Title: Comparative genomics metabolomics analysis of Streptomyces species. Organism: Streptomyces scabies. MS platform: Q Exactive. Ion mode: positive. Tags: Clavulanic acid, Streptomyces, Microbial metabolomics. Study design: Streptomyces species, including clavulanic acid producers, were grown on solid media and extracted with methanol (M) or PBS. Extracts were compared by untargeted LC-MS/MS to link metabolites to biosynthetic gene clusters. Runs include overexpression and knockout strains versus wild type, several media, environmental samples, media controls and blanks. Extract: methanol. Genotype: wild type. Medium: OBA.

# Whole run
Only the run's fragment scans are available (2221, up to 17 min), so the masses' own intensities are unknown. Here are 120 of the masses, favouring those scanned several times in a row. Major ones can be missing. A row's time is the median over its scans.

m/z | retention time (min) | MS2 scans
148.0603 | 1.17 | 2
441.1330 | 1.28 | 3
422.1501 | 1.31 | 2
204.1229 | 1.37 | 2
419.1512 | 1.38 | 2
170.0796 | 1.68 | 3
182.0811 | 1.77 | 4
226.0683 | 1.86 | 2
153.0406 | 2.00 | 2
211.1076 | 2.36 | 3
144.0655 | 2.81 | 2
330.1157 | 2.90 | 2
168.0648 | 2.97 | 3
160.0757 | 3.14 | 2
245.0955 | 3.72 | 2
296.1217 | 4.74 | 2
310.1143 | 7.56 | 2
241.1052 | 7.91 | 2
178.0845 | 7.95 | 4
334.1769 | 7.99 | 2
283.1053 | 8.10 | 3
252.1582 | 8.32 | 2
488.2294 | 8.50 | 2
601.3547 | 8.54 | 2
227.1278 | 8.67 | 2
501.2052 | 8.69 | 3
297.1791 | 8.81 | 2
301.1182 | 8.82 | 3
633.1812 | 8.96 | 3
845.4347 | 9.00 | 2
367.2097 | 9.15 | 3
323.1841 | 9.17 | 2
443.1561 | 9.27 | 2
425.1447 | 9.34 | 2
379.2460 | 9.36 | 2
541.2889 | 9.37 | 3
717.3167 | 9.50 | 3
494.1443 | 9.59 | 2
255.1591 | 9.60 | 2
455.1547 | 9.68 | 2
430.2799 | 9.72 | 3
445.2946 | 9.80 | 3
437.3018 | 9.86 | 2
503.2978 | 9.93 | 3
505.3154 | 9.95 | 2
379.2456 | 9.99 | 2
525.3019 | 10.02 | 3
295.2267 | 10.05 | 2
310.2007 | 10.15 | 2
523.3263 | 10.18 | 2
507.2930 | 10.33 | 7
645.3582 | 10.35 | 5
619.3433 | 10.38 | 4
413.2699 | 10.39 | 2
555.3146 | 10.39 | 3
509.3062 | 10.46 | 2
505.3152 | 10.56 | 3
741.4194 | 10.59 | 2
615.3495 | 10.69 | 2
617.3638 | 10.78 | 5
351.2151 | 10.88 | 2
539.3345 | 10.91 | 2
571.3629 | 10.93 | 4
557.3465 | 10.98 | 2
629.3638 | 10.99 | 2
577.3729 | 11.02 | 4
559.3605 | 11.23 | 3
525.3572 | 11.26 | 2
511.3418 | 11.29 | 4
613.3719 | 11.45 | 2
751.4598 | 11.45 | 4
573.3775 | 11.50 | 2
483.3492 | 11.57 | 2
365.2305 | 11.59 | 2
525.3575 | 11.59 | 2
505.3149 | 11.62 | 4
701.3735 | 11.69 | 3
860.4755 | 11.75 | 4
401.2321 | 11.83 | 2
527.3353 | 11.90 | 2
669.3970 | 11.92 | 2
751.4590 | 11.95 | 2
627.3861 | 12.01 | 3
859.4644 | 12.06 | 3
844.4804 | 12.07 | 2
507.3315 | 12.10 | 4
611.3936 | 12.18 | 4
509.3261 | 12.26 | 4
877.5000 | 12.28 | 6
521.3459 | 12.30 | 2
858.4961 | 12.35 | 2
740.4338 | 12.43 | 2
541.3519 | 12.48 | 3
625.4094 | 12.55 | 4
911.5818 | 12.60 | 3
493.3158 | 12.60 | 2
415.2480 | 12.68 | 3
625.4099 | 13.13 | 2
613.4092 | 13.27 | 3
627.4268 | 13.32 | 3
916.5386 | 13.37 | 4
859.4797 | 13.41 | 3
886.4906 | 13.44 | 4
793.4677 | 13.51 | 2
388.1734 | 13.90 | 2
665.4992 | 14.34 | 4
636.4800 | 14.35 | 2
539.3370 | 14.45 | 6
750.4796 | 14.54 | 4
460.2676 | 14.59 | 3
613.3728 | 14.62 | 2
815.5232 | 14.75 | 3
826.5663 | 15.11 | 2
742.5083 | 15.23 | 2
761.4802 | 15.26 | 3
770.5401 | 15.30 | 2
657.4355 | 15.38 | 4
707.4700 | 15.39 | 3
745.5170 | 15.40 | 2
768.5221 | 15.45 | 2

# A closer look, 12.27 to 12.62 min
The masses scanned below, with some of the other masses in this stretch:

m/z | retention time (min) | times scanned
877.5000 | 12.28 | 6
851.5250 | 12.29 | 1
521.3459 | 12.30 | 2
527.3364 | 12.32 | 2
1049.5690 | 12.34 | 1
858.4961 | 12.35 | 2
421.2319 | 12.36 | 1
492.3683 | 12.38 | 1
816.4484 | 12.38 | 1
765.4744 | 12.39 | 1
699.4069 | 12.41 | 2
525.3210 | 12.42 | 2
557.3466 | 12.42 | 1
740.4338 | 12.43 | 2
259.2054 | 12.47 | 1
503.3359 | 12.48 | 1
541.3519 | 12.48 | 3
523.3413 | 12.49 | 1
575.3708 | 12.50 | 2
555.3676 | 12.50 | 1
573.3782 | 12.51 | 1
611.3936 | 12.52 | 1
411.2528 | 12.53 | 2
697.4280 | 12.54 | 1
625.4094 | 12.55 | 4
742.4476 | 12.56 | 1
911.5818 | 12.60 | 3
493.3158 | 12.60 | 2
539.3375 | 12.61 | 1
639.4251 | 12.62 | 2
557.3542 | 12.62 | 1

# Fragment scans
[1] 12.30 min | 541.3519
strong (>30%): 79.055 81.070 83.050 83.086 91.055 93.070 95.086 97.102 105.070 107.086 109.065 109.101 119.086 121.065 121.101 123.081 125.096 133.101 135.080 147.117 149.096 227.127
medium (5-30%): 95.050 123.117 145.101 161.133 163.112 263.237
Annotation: Composition C33H49O6+; not identified further.
Peak assignments: 263.237 C18H31O+; 163.112 C11H15O+; 161.133 C12H17+; 149.096 C10H13O+; 147.117 C11H15+; 145.101 C11H13+; 135.080 C9H11O+; 133.101 C10H13+; 125.096 C8H13O+; 123.117 C9H15+; 123.081 C8H11O+; 121.101 C9H13+; 121.065 C8H9O+; 119.086 C9H11+; 109.101 C8H13+; 109.065 C7H9O+; 107.086 C8H11+; 105.070 C8H9+; 97.102 C7H13+; 95.086 C7H11+; 95.050 C6H7O+; 93.070 C7H9+; 91.055 C7H7+; 83.086 C6H11+; 83.050 C5H7O+; 81.070 C6H9+; 79.055 C6H7+

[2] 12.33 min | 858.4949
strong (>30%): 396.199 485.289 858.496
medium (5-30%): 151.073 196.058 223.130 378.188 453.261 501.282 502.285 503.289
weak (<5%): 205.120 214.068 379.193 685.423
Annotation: Ion C45H73NNaO13+, likely [M+Na]+ of C45H73NO13; structure open. Class: Macrolides and analogues.
Peak assignments: 858.496 C45H73NNaO13+ precursor; 503.289 C28H41NO7+•; 501.282 C27H42NaO7+; 485.289 C27H42NaO6+; 453.261 C26H38NaO5+; 396.199 C18H31NNaO7+; 378.188 C18H29NNaO6+; 223.130 C11H20NaO3+; 214.068 C7H13NNaO5+; 205.120 C11H18NaO2+; 196.058 C7H11NNaO4+; 151.073 C7H12NaO2+
Structure candidates for C45H73NO13 [M+Na]+, most likely first: CC=CC1OC(O)(C(C)C(O)C(C)C2OC(=O)C(OC)=CC(C)=CC(C)C(O)C(CC)CC(C)CC(C)=CC=CC2O)CC(OC2CC(O)C(OC(N)=O)C(C)O2)C1C (in silico) 0.15; CC=CC1OC(C(C)C(O)C(C)C2OC(=O)C(OC)=CC(C)=CC(C)C(O)C(C)C(O)C(C)CC(C)=CC=CC2OC)CC(OC2CC(O)C(OC(N)=O)C(C)O2)C1C 0.07; something else 0.78

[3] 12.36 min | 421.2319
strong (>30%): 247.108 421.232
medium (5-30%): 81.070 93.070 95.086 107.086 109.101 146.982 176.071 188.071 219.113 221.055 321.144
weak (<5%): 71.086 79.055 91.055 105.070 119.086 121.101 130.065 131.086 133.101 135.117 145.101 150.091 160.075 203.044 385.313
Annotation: Likely Tri(butoxyethyl)phosphate, CCCCOCCOP(=O)(OCCOCCCC)OCCOCCCC (C18H39O7P, [M+Na]+). Class: Organic phosphoric acids and derivatives. This scan alone may not settle the call.
Peak assignments: 421.232 C18H39NaO7P+ precursor; 321.144 C12H27NaO6P+; 247.108 C9H21NaO4P+; 221.055 C6H15NaO5P+; 219.113 C8H21NaO3P+; 203.044 C6H13NaO4P+; 146.982 C2H5NaO4P+; 145.101 C11H13+; 135.117 C10H15+; 133.101 C10H13+; 131.086 C10H11+; 121.101 C9H13+; 119.086 C9H11+; 109.101 C8H13+; 107.086 C8H11+; 105.070 C8H9+; 95.086 C7H11+; 93.070 C7H9+; 91.055 C7H7+; 81.070 C6H9+; 79.055 C6H7+; 71.086 C5H11+
Structure candidates for C18H39O7P [M+Na]+, most likely first: Tri(butoxyethyl)phosphate, CCCCOCCOP(=O)(OCCOCCCC)OCCOCCCC 0.80; something else 0.20

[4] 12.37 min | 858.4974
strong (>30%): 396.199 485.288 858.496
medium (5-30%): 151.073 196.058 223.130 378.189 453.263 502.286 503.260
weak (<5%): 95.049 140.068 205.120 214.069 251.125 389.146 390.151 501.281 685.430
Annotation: Ion C45H73NNaO13+, likely [M+Na]+ of C45H73NO13; structure open. Class: Macrolides and analogues.
Peak assignments: 858.496 C45H73NNaO13+ precursor; 685.430 C38H62NaO9+; 502.286 C21H44NO12+; 485.288 C27H42NaO6+; 396.199 C18H31NNaO7+; 378.189 C18H29NNaO6+; 223.130 C11H20NaO3+; 214.069 C7H13NNaO5+; 205.120 C11H18NaO2+; 196.058 C7H11NNaO4+; 151.073 C7H12NaO2+; 140.068 C5H11NNaO2+; 95.049 C6H7O+
Structure candidates for C45H73NO13 [M+Na]+, most likely first: CC=CC1OC(O)(C(C)C(O)C(C)C2OC(=O)C(OC)=CC(C)=CC(C)C(O)C(CC)CC(C)CC(C)=CC=CC2O)CC(OC2CC(O)C(OC(N)=O)C(C)O2)C1C (in silico) 0.15; CC=CC1OC(C(C)C(O)C(C)C2OC(=O)C(OC)=CC(C)=CC(C)C(O)C(C)C(O)C(C)CC(C)=CC=CC2OC)CC(OC2CC(O)C(OC(N)=O)C(C)O2)C1C 0.07; something else 0.78

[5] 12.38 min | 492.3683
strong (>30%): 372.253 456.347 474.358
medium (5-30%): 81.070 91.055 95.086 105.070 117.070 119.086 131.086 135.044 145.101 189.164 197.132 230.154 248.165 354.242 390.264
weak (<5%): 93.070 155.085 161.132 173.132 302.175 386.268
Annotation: Composition C29H50NO5+; not identified further.
Peak assignments: 474.358 C29H48NO4+ (loss of H2O); 456.347 C29H46NO3+ (loss of 2 H2O); 390.264 C23H36NO4+; 248.165 C15H22NO2+; 230.154 C15H20NO+; 197.132 C15H17+; 189.164 C14H21+; 173.132 C13H17+; 161.132 C12H17+; 155.085 C12H11+; 145.101 C11H13+; 135.044 C8H7O2+; 131.086 C10H11+; 119.086 C9H11+; 117.070 C9H9+; 105.070 C8H9+; 95.086 C7H11+; 93.070 C7H9+; 91.055 C7H7+; 81.070 C6H9+
Structure candidates for C29H49NO5 [M+H]+, most likely first: Lipstatin, CCCCCC=CCC=CCC(CC1OC(=O)C1CCCCCC)OC(=O)C(CC(C)C)NC=O 0.21; something else 0.79

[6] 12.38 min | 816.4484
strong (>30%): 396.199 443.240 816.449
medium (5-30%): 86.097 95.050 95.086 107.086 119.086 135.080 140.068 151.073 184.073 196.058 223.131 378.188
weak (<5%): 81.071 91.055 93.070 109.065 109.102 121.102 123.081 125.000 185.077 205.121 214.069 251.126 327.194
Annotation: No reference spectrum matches. No confident formula. Low-mass fragments fit 123.081 C8H11O+, 121.102 C9H13+, 119.086 C9H11+, 109.102 C8H13+, 109.065 C7H9O+, 107.086 C8H11+, 95.086 C7H11+, 95.050 C6H7O+, 93.070 C7H9+, 86.097 C5H12N+.

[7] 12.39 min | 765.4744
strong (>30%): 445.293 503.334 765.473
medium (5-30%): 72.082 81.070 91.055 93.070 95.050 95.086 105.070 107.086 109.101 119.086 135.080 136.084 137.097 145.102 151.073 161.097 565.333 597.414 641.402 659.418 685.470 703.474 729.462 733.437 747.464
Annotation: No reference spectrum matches. No confident formula. Mass differences fit H2O to 747.464. Low-mass fragments fit 135.080 C9H11O+, 119.086 C9H11+, 109.101 C8H13+, 107.086 C8H11+, 105.070 C8H9+, 95.086 C7H11+, 93.070 C7H9+, 81.070 C6H9+.

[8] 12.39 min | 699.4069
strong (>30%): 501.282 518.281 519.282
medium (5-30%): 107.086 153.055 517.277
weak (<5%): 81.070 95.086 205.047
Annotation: Ion C38H60NaO10+, likely [M+Na]+ of C38H60O10; structure open.

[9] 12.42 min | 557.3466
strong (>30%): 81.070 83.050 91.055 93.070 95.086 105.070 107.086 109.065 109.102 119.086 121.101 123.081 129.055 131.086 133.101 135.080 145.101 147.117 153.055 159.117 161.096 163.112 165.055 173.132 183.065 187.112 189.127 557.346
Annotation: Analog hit: Enoxolone | CC1(C(=O)O)CCC2(C)CCC3(C)C(=C2C1)CC(=O)C1C2(C)CCC(O)C(C)(C)C2CCC13C | [M+H]+ | delta +86.0004 | +C3H2O3. So [M+H]+ of C33H48O7. The formula is firmer than the structure.
Peak assignments: 557.346 C33H49O7+ precursor; 183.065 C9H11O4+; 173.132 C13H17+; 165.055 C9H9O3+; 161.096 C11H13O+; 159.117 C12H15+; 153.055 C8H9O3+; 147.117 C11H15+; 145.101 C11H13+; 135.080 C9H11O+; 133.101 C10H13+; 131.086 C10H11+; 123.081 C8H11O+; 121.101 C9H13+; 119.086 C9H11+; 109.102 C8H13+; 109.065 C7H9O+; 107.086 C8H11+; 105.070 C8H9+; 95.086 C7H11+; 93.070 C7H9+; 91.055 C7H7+; 83.050 C5H7O+; 81.070 C6H9+

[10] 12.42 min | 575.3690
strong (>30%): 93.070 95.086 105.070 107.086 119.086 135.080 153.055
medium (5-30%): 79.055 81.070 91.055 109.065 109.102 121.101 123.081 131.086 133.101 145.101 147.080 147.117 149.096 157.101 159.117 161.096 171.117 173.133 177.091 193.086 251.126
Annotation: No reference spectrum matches. No confident formula. Low-mass fragments fit 173.133 C13H17+, 171.117 C13H15+, 161.096 C11H13O+, 159.117 C12H15+, 157.101 C12H13+, 153.055 C8H9O3+, 149.096 C10H13O+, 147.117 C11H15+, 147.080 C10H11O+, 145.101 C11H13+, 135.080 C9H11O+, 133.101 C10H13+, 131.086 C10H11+, 123.081 C8H11O+, 121.101 C9H13+, 119.086 C9H11+, 109.102 C8H13+, 109.065 C7H9O+, 107.086 C8H11+, 105.070 C8H9+, 95.086 C7H11+, 93.070 C7H9+, 91.055 C7H7+, 81.070 C6H9+, 79.055 C6H7+.

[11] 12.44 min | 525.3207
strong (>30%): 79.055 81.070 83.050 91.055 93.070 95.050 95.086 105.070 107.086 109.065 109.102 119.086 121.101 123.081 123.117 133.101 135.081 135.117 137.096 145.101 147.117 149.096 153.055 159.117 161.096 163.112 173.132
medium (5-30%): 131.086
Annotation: Tentative composition C32H45O6+.
Peak assignments: 173.132 C13H17+; 163.112 C11H15O+; 161.096 C11H13O+; 159.117 C12H15+; 153.055 C8H9O3+; 149.096 C10H13O+; 147.117 C11H15+; 145.101 C11H13+; 137.096 C9H13O+; 135.117 C10H15+; 135.081 C9H11O+; 133.101 C10H13+; 131.086 C10H11+; 123.117 C9H15+; 123.081 C8H11O+; 121.101 C9H13+; 119.086 C9H11+; 109.102 C8H13+; 109.065 C7H9O+; 107.086 C8H11+; 105.070 C8H9+; 95.086 C7H11+; 95.050 C6H7O+; 93.070 C7H9+; 91.055 C7H7+; 83.050 C5H7O+; 81.070 C6H9+; 79.055 C6H7+

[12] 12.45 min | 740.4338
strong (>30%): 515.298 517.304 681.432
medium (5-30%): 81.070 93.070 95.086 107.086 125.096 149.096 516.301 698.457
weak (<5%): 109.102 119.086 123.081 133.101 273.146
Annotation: Tentative composition C40H63NNaO10+.

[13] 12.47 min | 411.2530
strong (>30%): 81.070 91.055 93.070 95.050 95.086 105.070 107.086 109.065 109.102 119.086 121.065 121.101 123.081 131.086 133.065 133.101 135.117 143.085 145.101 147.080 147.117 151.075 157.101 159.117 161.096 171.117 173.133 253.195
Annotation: Composition C26H35O4+; not identified further.
Peak assignments: 253.195 C19H25+; 173.133 C13H17+; 171.117 C13H15+; 161.096 C11H13O+; 159.117 C12H15+; 157.101 C12H13+; 151.075 C9H11O2+; 147.117 C11H15+; 147.080 C10H11O+; 145.101 C11H13+; 143.085 C11H11+; 135.117 C10H15+; 133.101 C10H13+; 133.065 C9H9O+; 131.086 C10H11+; 123.081 C8H11O+; 121.101 C9H13+; 121.065 C8H9O+; 119.086 C9H11+; 109.102 C8H13+; 109.065 C7H9O+; 107.086 C8H11+; 105.070 C8H9+; 95.086 C7H11+; 95.050 C6H7O+; 93.070 C7H9+; 91.055 C7H7+; 81.070 C6H9+

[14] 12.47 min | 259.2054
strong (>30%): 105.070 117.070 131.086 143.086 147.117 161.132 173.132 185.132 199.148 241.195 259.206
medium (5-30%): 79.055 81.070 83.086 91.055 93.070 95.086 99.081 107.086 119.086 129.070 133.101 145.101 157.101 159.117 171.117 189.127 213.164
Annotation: Composition C18H27O+; not identified further. Class: Fatty Acyls.
Peak assignments: 259.206 C18H27O+ precursor; 241.195 C18H25+ (loss of H2O); 213.164 C16H21+ (loss of C2H6O); 199.148 C15H19+ (loss of C3H8O); 189.127 C13H17O+ (loss of C5H10); 185.132 C14H17+ (loss of C4H10O); 173.132 C13H17+ (loss of C5H10O); 171.117 C13H15+ (loss of C5H12O); 161.132 C12H17+ (loss of C6H10O); 159.117 C12H15+; 157.101 C12H13+; 147.117 C11H15+; 145.101 C11H13+; 143.086 C11H11+; 133.101 C10H13+; 131.086 C10H11+; 129.070 C10H9+; 119.086 C9H11+; 117.070 C9H9+; 107.086 C8H11+; 105.070 C8H9+; 99.081 C6H11O+; 95.086 C7H11+; 93.070 C7H9+; 91.055 C7H7+; 83.086 C6H11+; 81.070 C6H9+; 79.055 C6H7+

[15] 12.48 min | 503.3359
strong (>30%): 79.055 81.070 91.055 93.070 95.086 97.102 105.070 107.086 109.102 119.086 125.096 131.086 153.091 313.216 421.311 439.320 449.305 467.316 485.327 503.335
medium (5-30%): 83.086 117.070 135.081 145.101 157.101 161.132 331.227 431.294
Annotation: Tentative composition C30H47O6+.
Peak assignments: 503.335 C30H47O6+ precursor; 485.327 C30H45O5+ (loss of H2O); 467.316 C30H43O4+ (loss of 2 H2O); 449.305 C30H41O3+ (loss of 3 H2O); 439.320 C29H43O3+ (loss of CH2O2 + H2O); 421.311 C29H41O2+; 331.227 C21H31O3+; 313.216 C21H29O2+; 161.132 C12H17+; 157.101 C12H13+; 153.091 C9H13O2+; 145.101 C11H13+; 135.081 C9H11O+; 131.086 C10H11+; 125.096 C8H13O+; 119.086 C9H11+; 117.070 C9H9+; 109.102 C8H13+; 107.086 C8H11+; 105.070 C8H9+; 97.102 C7H13+; 95.086 C7H11+; 93.070 C7H9+; 91.055 C7H7+; 83.086 C6H11+; 81.070 C6H9+; 79.055 C6H7+

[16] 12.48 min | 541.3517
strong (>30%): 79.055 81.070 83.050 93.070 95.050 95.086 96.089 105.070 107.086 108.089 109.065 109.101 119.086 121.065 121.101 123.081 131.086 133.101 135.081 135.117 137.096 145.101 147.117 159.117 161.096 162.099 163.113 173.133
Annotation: Composition C33H49O6+; not identified further.
Peak assignments: 173.133 C13H17+; 163.113 C11H15O+; 161.096 C11H13O+; 159.117 C12H15+; 147.117 C11H15+; 145.101 C11H13+; 137.096 C9H13O+; 135.117 C10H15+; 135.081 C9H11O+; 133.101 C10H13+; 131.086 C10H11+; 123.081 C8H11O+; 121.101 C9H13+; 121.065 C8H9O+; 119.086 C9H11+; 109.101 C8H13+; 109.065 C7H9O+; 107.086 C8H11+; 105.070 C8H9+; 95.086 C7H11+; 95.050 C6H7O+; 93.070 C7H9+; 83.050 C5H7O+; 81.070 C6H9+; 79.055 C6H7+

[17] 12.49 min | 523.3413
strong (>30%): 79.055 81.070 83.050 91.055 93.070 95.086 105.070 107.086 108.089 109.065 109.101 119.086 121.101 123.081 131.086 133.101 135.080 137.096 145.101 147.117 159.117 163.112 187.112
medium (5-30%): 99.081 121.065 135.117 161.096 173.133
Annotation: Tentative composition C33H47O5+.
Peak assignments: 187.112 C13H15O+; 173.133 C13H17+; 163.112 C11H15O+; 161.096 C11H13O+; 159.117 C12H15+; 147.117 C11H15+; 145.101 C11H13+; 137.096 C9H13O+; 135.117 C10H15+; 135.080 C9H11O+; 133.101 C10H13+; 131.086 C10H11+; 123.081 C8H11O+; 121.101 C9H13+; 121.065 C8H9O+; 119.086 C9H11+; 109.101 C8H13+; 109.065 C7H9O+; 107.086 C8H11+; 105.070 C8H9+; 99.081 C6H11O+; 95.086 C7H11+; 93.070 C7H9+; 91.055 C7H7+; 83.050 C5H7O+; 81.070 C6H9+; 79.055 C6H7+

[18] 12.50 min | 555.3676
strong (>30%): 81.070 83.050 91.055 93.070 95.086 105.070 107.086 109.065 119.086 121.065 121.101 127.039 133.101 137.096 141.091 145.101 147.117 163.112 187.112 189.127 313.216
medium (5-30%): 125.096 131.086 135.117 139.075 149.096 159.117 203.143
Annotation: Composition C34H51O6+; not identified further.
Peak assignments: 313.216 C21H29O2+; 203.143 C14H19O+; 189.127 C13H17O+; 187.112 C13H15O+; 163.112 C11H15O+; 159.117 C12H15+; 149.096 C10H13O+; 147.117 C11H15+; 145.101 C11H13+; 141.091 C8H13O2+; 139.075 C8H11O2+; 137.096 C9H13O+; 135.117 C10H15+; 133.101 C10H13+; 131.086 C10H11+; 127.039 C6H7O3+; 125.096 C8H13O+; 121.101 C9H13+; 121.065 C8H9O+; 119.086 C9H11+; 109.065 C7H9O+; 107.086 C8H11+; 105.070 C8H9+; 95.086 C7H11+; 93.070 C7H9+; 91.055 C7H7+; 83.050 C5H7O+; 81.070 C6H9+

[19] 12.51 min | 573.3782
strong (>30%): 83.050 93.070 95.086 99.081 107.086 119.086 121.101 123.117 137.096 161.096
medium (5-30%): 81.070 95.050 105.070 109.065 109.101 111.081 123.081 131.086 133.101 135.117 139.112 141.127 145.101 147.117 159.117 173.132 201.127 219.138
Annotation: Composition C34H53O7+; not identified further.
Peak assignments: 219.138 C14H19O2+; 201.127 C14H17O+; 173.132 C13H17+; 161.096 C11H13O+; 159.117 C12H15+; 147.117 C11H15+; 145.101 C11H13+; 141.127 C9H17O+; 139.112 C9H15O+; 137.096 C9H13O+; 135.117 C10H15+; 133.101 C10H13+; 131.086 C10H11+; 123.117 C9H15+; 123.081 C8H11O+; 121.101 C9H13+; 119.086 C9H11+; 111.081 C7H11O+; 109.101 C8H13+; 109.065 C7H9O+; 107.086 C8H11+; 105.070 C8H9+; 99.081 C6H11O+; 95.086 C7H11+; 95.050 C6H7O+; 93.070 C7H9+; 83.050 C5H7O+; 81.070 C6H9+
Structure candidates for C34H52O7 [M+H]+, most likely first: COC1C(C)CC2C(=O)OC3CC(CC=C(C)CC(C)C=CC=C4COC1C42O)OC1(CCC(C)C(C(C)C)O1)C3 0.10; something else 0.90

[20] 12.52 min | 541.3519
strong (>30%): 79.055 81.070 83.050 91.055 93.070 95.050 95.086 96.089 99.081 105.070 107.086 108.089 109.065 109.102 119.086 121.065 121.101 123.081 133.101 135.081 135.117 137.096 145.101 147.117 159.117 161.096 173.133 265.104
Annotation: Composition C33H49O6+; not identified further.
Peak assignments: 173.133 C13H17+; 161.096 C11H13O+; 159.117 C12H15+; 147.117 C11H15+; 145.101 C11H13+; 137.096 C9H13O+; 135.117 C10H15+; 135.081 C9H11O+; 133.101 C10H13+; 123.081 C8H11O+; 121.101 C9H13+; 121.065 C8H9O+; 119.086 C9H11+; 109.102 C8H13+; 109.065 C7H9O+; 107.086 C8H11+; 105.070 C8H9+; 99.081 C6H11O+; 95.086 C7H11+; 95.050 C6H7O+; 93.070 C7H9+; 91.055 C7H7+; 83.050 C5H7O+; 81.070 C6H9+; 79.055 C6H7+

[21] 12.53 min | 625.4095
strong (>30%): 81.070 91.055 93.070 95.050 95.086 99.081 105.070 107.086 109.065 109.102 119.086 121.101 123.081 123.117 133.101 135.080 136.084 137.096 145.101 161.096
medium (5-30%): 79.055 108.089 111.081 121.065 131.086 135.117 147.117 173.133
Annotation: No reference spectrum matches. Formula candidates: C38H57O7+ 0.75. If right, neutral C38H56O7, [M+H]+. Assuming C38H57O7+: assigned product ions: 173.133 C13H17+, 161.096 C11H13O+, 147.117 C11H15+, 145.101 C11H13+, 137.096 C9H13O+, 135.117 C10H15+, 135.080 C9H11O+, 133.101 C10H13+, 131.086 C10H11+, 123.117 C9H15+, 123.081 C8H11O+, 121.101 C9H13+, 121.065 C8H9O+, 119.086 C9H11+, 111.081 C7H11O+, 109.102 C8H13+, 109.065 C7H9O+, 107.086 C8H11+, 105.070 C8H9+, 99.081 C6H11O+, 95.086 C7H11+, 95.050 C6H7O+, 93.070 C7H9+, 91.055 C7H7+, 81.070 C6H9+, 79.055 C6H7+.

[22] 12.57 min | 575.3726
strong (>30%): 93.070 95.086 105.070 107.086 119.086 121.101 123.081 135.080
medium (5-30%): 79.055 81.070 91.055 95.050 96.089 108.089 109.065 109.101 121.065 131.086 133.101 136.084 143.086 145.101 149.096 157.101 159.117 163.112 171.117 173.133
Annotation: Tentative composition C37H51O5+.
Peak assignments: 173.133 C13H17+; 171.117 C13H15+; 163.112 C11H15O+; 159.117 C12H15+; 157.101 C12H13+; 149.096 C10H13O+; 145.101 C11H13+; 143.086 C11H11+; 135.080 C9H11O+; 133.101 C10H13+; 131.086 C10H11+; 123.081 C8H11O+; 121.101 C9H13+; 121.065 C8H9O+; 119.086 C9H11+; 109.101 C8H13+; 109.065 C7H9O+; 107.086 C8H11+; 105.070 C8H9+; 95.086 C7H11+; 95.050 C6H7O+; 93.070 C7H9+; 91.055 C7H7+; 81.070 C6H9+; 79.055 C6H7+

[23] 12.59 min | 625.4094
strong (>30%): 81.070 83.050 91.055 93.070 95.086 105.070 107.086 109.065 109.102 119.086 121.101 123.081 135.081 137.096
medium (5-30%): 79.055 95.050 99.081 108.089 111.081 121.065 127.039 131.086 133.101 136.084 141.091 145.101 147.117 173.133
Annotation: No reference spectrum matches. Formula candidates: C38H57O7+ 0.74. If right, neutral C38H56O7, [M+H]+. Assuming C38H57O7+: assigned ions: 173.133 C13H17+, 147.117 C11H15+, 145.101 C11H13+, 141.091 C8H13O2+, 137.096 C9H13O+, 135.081 C9H11O+, 133.101 C10H13+, 131.086 C10H11+, 127.039 C6H7O3+, 123.081 C8H11O+, 121.101 C9H13+, 121.065 C8H9O+, 119.086 C9H11+, 111.081 C7H11O+, 109.102 C8H13+, 109.065 C7H9O+, 107.086 C8H11+, 105.070 C8H9+, 99.081 C6H11O+, 95.086 C7H11+, 95.050 C6H7O+, 93.070 C7H9+, 91.055 C7H7+, 83.050 C5H7O+, 81.070 C6H9+, 79.055 C6H7+.

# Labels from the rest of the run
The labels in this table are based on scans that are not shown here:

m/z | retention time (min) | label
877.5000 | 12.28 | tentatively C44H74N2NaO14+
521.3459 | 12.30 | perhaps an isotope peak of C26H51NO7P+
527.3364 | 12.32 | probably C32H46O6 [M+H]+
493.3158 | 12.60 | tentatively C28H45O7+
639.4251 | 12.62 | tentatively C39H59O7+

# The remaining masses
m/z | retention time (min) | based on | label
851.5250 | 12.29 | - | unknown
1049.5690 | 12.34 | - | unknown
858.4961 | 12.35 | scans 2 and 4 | probably C45H73NO13 [M+Na]+
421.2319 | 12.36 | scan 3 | likely Tri(butoxyethyl)phosphate, C18H39O7P [M+Na]+, usually a lab contaminant
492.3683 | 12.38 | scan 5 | C29H50NO5+
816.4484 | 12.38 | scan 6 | unknown
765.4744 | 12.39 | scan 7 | unknown
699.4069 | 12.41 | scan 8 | probably C38H60O10 [M+Na]+
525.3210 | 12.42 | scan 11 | tentatively C32H45O6+
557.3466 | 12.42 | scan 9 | probably C33H48O7 [M+H]+
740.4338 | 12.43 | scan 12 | tentatively C40H63NNaO10+
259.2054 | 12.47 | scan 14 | C18H27O+
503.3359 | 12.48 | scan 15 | tentatively C30H47O6+
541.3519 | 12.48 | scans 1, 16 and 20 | C33H49O6+
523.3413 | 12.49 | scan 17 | tentatively C33H47O5+
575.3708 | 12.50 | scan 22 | tentatively C37H51O5+
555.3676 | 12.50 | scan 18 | C34H51O6+
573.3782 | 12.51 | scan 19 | C34H53O7+
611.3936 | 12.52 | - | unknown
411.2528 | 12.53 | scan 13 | C26H35O4+
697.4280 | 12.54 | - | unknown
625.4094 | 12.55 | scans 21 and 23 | unknown
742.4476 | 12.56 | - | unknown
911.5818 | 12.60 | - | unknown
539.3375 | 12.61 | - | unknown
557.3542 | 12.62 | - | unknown